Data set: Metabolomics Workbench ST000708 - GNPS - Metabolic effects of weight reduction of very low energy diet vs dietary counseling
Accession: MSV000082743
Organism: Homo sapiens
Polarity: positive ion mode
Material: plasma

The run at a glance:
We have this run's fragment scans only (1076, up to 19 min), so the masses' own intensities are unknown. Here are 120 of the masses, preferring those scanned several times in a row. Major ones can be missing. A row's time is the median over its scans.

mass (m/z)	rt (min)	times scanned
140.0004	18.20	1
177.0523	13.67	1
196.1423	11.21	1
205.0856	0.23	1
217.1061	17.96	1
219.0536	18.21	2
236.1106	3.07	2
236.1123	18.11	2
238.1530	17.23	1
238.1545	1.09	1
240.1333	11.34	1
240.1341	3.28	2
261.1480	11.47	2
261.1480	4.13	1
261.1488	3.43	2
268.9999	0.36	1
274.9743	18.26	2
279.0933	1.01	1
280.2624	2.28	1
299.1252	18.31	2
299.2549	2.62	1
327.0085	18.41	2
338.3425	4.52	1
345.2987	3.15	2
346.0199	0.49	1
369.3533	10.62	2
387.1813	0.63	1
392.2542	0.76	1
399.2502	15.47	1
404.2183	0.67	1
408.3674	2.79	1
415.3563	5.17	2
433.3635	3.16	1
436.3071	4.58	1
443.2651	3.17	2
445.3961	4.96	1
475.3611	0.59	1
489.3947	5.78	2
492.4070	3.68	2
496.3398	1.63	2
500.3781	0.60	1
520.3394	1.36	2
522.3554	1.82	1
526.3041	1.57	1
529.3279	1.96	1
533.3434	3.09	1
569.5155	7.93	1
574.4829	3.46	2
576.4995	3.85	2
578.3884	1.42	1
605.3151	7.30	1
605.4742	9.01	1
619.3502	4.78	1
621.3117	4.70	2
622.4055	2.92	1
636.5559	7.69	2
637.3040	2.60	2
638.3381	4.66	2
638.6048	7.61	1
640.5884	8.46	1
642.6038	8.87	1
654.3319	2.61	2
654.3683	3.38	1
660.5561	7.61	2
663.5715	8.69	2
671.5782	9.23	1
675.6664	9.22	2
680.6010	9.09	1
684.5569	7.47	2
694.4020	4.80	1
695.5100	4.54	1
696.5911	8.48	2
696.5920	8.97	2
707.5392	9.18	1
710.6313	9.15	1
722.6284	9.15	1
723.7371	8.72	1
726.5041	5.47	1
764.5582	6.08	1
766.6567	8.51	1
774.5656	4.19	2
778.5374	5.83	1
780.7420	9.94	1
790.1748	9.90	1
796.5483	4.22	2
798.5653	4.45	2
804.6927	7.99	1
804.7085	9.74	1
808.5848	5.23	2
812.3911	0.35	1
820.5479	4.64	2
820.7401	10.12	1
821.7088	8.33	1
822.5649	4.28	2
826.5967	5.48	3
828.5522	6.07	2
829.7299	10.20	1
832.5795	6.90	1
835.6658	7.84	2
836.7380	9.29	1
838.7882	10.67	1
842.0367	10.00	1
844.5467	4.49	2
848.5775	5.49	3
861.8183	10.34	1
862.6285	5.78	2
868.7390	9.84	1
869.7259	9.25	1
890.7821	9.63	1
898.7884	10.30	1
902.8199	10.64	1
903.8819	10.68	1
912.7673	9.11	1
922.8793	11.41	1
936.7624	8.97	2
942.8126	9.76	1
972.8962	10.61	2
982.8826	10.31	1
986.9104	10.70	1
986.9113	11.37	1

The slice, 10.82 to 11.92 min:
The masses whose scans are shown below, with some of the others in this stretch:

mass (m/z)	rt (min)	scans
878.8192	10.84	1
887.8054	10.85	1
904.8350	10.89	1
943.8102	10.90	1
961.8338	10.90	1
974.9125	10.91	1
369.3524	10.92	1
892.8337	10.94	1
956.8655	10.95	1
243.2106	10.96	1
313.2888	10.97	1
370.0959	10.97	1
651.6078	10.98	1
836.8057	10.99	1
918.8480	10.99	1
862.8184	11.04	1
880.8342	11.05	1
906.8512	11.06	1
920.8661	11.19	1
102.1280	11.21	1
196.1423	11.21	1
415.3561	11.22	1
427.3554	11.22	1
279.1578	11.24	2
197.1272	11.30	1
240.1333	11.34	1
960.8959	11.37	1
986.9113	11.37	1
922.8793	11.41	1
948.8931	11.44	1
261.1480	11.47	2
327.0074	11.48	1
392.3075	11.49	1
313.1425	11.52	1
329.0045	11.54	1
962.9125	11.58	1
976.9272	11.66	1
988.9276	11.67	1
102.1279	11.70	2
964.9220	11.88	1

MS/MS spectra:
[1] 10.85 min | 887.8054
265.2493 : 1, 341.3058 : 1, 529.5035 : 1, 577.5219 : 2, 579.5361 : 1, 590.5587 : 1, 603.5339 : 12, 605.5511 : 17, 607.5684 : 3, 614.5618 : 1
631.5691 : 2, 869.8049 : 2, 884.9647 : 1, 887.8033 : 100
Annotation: C57H107O6+; most likely C57H106O6 as [M+H]+. No structure assigned. Estimated probability 0.97. Likely class: Glycerolipids.
Peaks:
  m/z 887.8033 precursor
  m/z 607.5684 C39H75O4+
  m/z 605.5511 C39H73O4+
  m/z 603.5339 C39H71O4+
  m/z 579.5361 C37H71O4+

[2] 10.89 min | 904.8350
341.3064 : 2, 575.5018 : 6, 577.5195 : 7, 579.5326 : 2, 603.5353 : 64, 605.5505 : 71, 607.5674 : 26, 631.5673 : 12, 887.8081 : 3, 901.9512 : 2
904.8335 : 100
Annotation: Comes out with scan 1, and together they fit one molecule, C57H106O6, as [M+H]+ there and [M+NH4]+ here. triacylglycerol; TG 54:2; C57H106O6; [M+NH4]+.
Peaks:
  m/z 904.8335 precursor
  m/z 887.8081 C57H107O6+
  m/z 631.5673 C41H75O4+
  m/z 607.5674 C39H75O4+
  m/z 605.5505 C39H73O4+
  m/z 603.5353 C39H71O4+
  m/z 577.5195 C37H69O4+
  m/z 575.5018 C37H67O4+

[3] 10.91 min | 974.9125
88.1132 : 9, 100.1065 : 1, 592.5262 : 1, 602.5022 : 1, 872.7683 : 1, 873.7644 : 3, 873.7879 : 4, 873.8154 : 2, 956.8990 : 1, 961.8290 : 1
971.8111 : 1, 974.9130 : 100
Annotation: Tentative composition C62H120NO6+. A better scan would help confirm this.

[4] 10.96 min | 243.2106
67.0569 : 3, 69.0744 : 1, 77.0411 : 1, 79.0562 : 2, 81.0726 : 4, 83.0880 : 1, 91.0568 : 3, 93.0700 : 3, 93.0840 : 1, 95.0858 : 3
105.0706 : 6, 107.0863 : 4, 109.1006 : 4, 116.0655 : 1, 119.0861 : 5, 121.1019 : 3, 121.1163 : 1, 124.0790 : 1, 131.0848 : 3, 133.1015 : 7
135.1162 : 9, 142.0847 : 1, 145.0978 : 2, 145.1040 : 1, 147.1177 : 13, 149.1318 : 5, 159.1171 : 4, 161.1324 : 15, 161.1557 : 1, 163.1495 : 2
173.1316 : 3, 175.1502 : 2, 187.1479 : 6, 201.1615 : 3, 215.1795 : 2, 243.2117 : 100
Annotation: Composition C18H27+; not identified further. Estimated probability 1.00.
Peaks:
  m/z 243.2117 precursor
  m/z 215.1795 C16H23+
  m/z 187.1479 C14H19+
  m/z 173.1316 C13H17+
  m/z 161.1324 C12H17+
  m/z 159.1171 C12H15+
  m/z 149.1318 C11H17+
  m/z 135.1162 C10H15+
  m/z 133.1015 C10H13+
  m/z 131.0848 C10H11+
  m/z 121.1019 C9H13+
  m/z 119.0861 C9H11+
  m/z 109.1006 C8H13+
  m/z 107.0863 C8H11+
  m/z 105.0706 C8H9+
  m/z 95.0858 C7H11+
  m/z 93.0700 C7H9+

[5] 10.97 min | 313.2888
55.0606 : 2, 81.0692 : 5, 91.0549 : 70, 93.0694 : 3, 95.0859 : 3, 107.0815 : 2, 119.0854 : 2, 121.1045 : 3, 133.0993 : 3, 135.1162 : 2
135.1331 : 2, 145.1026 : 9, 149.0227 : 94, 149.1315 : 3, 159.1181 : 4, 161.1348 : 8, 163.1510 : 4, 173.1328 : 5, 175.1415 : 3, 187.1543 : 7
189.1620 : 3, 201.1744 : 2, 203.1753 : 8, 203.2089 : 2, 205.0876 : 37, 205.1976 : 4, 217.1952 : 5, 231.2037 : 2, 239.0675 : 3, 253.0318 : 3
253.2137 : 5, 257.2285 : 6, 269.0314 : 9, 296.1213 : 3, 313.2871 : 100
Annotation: Small ions: 173.1328 C13H17+, 91.0549 C7H7+, 81.0692 C6H9+. Possible markers: 91.0549 (benzyl or tropylium).

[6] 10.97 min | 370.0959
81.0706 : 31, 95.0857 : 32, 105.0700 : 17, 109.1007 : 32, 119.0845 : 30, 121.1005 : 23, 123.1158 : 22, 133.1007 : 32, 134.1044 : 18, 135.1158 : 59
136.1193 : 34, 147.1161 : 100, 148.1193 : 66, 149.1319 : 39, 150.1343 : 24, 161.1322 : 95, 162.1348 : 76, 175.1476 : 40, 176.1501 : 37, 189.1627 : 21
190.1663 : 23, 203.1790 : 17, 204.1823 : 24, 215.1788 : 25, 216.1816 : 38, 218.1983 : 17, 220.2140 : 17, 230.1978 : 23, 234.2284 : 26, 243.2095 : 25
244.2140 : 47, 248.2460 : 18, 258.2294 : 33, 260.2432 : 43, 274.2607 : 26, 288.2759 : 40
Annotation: Small ions: 161.1322 C12H17+, 149.1319 C11H17+, 147.1161 C11H15+, 133.1007 C10H13+, 121.1005 C9H13+, 109.1007 C8H13+, 105.0700 C8H9+, 95.0857 C7H11+, 81.0706 C6H9+.

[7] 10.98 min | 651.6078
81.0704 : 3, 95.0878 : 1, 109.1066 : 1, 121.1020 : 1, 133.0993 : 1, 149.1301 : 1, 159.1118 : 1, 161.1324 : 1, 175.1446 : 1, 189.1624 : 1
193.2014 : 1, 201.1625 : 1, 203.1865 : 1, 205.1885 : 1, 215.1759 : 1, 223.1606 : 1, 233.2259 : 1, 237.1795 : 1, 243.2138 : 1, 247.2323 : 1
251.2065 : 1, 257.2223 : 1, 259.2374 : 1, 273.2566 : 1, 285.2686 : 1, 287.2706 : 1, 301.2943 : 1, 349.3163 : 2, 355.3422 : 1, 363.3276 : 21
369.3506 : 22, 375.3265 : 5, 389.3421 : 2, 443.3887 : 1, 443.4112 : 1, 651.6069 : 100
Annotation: Small ions: 161.1324 C12H17+, 81.0704 C6H9+.

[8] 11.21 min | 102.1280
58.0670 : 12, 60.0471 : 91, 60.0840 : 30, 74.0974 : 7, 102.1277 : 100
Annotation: Tentative composition C6H16N+. Much of the strong signal is not assigned to this ion.

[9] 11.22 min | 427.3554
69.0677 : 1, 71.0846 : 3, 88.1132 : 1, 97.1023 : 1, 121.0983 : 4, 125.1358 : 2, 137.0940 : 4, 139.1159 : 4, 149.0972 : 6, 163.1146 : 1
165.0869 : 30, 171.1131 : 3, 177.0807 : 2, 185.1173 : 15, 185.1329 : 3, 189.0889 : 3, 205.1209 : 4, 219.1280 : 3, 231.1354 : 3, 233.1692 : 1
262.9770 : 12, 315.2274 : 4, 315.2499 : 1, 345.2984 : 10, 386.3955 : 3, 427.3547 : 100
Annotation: Tentative composition C29H47O2+. This spectrum alone may not be enough to confirm it.

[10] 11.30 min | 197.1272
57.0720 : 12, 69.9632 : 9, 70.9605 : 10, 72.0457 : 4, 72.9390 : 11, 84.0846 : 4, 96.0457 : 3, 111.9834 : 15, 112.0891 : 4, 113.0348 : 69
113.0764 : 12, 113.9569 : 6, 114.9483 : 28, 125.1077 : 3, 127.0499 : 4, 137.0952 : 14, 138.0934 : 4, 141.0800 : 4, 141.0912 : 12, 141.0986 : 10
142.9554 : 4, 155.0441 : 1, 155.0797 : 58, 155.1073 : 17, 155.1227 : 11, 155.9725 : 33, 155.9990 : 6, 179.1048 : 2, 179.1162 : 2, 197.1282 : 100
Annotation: Tentative composition C10H17N2O2+. This spectrum alone may not be enough to confirm it. Estimated probability 0.51.
Peaks:
  m/z 197.1282 precursor
  m/z 155.1073 C9H15O2+
  m/z 155.0797 C7H11N2O2+
  m/z 141.0912 C8H13O2+
  m/z 137.0952 C9H13O+
  m/z 127.0499 C5H7N2O2+
  m/z 113.0348 C4H5N2O2+

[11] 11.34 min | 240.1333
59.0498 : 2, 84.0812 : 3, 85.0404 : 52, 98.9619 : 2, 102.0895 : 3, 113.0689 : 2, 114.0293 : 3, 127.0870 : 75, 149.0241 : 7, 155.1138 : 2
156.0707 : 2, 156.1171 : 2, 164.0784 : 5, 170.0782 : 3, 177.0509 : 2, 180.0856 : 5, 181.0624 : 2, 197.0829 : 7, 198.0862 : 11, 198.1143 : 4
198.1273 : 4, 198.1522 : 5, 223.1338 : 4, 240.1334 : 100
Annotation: Precursor loses C3H6 to 198.0862. Small ions: 127.0870 C6H11N2O+, 85.0404 C3H5N2O+. Candidate ion formulas, none certain: C11H18N3O3+, score 0.48.

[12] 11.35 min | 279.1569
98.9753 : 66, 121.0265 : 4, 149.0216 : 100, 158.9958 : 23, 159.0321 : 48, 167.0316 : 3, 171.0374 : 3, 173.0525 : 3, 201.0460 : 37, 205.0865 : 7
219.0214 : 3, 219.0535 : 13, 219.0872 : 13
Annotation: Likely calcium adduct ion: CaC10H27N2O4+. Estimated probability 0.73.

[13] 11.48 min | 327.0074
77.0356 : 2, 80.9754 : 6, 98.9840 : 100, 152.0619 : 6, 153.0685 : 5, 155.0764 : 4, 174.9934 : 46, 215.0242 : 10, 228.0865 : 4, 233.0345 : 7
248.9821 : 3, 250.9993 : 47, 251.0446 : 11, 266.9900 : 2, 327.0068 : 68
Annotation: C9H19Cl3O4P+; most likely C9H18Cl3O4P as [M+H]+. No structure assigned.

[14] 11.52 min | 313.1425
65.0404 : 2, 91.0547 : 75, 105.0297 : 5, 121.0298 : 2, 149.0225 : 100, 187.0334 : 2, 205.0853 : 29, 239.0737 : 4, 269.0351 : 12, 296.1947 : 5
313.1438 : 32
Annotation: [M+H]+ of C19H20O4; probably Benzyl butyl phthalate, CCCCOC(=O)c1ccccc1C(=O)OCc1ccccc1 or a near isomer. Estimated probability 0.81.
Candidates for C19H20O4 [M+H]+, with the chance of each:
  Benzyl butyl phthalate, CCCCOC(=O)c1ccccc1C(=O)OCc1ccccc1 (0.45)
  something else (0.55)
Peaks:
  m/z 313.1438 precursor
  m/z 205.0853 C12H13O3+
  m/z 149.0225 C8H5O3+
  m/z 91.0547 C7H7+

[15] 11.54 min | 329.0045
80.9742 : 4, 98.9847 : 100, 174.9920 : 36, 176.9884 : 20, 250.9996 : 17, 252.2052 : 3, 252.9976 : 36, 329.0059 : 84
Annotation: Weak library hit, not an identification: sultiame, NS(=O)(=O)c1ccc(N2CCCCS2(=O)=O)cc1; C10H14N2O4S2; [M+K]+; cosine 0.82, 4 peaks.

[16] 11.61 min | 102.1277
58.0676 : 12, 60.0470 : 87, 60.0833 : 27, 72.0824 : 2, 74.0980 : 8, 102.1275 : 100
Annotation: Tentative composition C6H16N+. Much of the strong signal is not assigned to this ion.

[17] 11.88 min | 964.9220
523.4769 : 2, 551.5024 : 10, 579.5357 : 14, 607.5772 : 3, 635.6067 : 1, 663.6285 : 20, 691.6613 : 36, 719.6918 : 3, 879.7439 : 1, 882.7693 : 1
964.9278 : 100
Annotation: Tentative composition C61H122NO6+.
Peaks:
  m/z 964.9278 precursor
  m/z 719.6918 C47H91O4+
  m/z 691.6613 C45H87O4+
  m/z 663.6285 C43H83O4+
  m/z 579.5357 C37H71O4+
  m/z 551.5024 C35H67O4+

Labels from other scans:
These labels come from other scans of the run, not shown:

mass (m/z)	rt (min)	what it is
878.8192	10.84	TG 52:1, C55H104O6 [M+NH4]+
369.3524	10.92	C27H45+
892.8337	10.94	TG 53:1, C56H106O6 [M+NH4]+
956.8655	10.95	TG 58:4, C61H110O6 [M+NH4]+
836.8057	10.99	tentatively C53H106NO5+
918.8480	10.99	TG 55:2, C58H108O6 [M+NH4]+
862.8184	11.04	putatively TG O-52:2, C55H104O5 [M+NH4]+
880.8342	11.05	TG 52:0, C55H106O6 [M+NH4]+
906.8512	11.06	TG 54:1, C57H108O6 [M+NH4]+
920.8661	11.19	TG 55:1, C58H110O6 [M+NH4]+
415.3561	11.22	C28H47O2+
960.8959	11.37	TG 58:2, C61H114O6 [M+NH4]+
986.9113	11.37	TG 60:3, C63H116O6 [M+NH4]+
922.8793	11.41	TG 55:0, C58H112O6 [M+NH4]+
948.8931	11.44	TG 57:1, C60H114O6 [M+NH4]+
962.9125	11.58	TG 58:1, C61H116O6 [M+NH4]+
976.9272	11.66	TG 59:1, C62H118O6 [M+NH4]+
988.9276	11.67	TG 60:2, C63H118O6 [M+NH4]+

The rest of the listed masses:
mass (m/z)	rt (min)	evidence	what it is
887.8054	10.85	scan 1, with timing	probably [M+H]+ of the molecule that gives 904.8350 (TG 54:2)
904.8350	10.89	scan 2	TG 54:2, C57H106O6 [M+NH4]+
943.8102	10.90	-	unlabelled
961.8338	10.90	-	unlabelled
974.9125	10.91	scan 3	tentatively C62H120NO6+
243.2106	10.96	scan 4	C18H27+
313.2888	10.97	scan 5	unlabelled
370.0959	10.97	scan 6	unlabelled
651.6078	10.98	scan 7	unlabelled
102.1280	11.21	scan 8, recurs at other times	tentatively C6H16N+ (the spectrum may be mixed) (perhaps background, or a peak's tail)
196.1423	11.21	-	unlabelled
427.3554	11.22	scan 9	tentatively C29H47O2+
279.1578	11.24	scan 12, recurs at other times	probably a calcium adduct ion (perhaps background, or a peak's tail)
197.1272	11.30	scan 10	tentatively C10H17N2O2+
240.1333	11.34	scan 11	unlabelled
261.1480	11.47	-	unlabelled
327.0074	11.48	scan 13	probably C9H18Cl3O4P [M+H]+
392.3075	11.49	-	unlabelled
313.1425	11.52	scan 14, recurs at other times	likely Benzyl butyl phthalate or an isomer, C19H20O4 [M+H]+, usually a lab contaminant (perhaps background, or a peak's tail)
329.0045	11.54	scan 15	unlabelled
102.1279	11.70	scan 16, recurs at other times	tentatively C6H16N+ (the spectrum may be mixed) (perhaps background, or a peak's tail)
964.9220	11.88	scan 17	tentatively C61H122NO6+

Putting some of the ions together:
- At 10.89 min, 2 masses probably come from one molecule, TG 54:2 (C57H106O6): 904.8350 [M+NH4]+ and 887.8054 [M+H]+.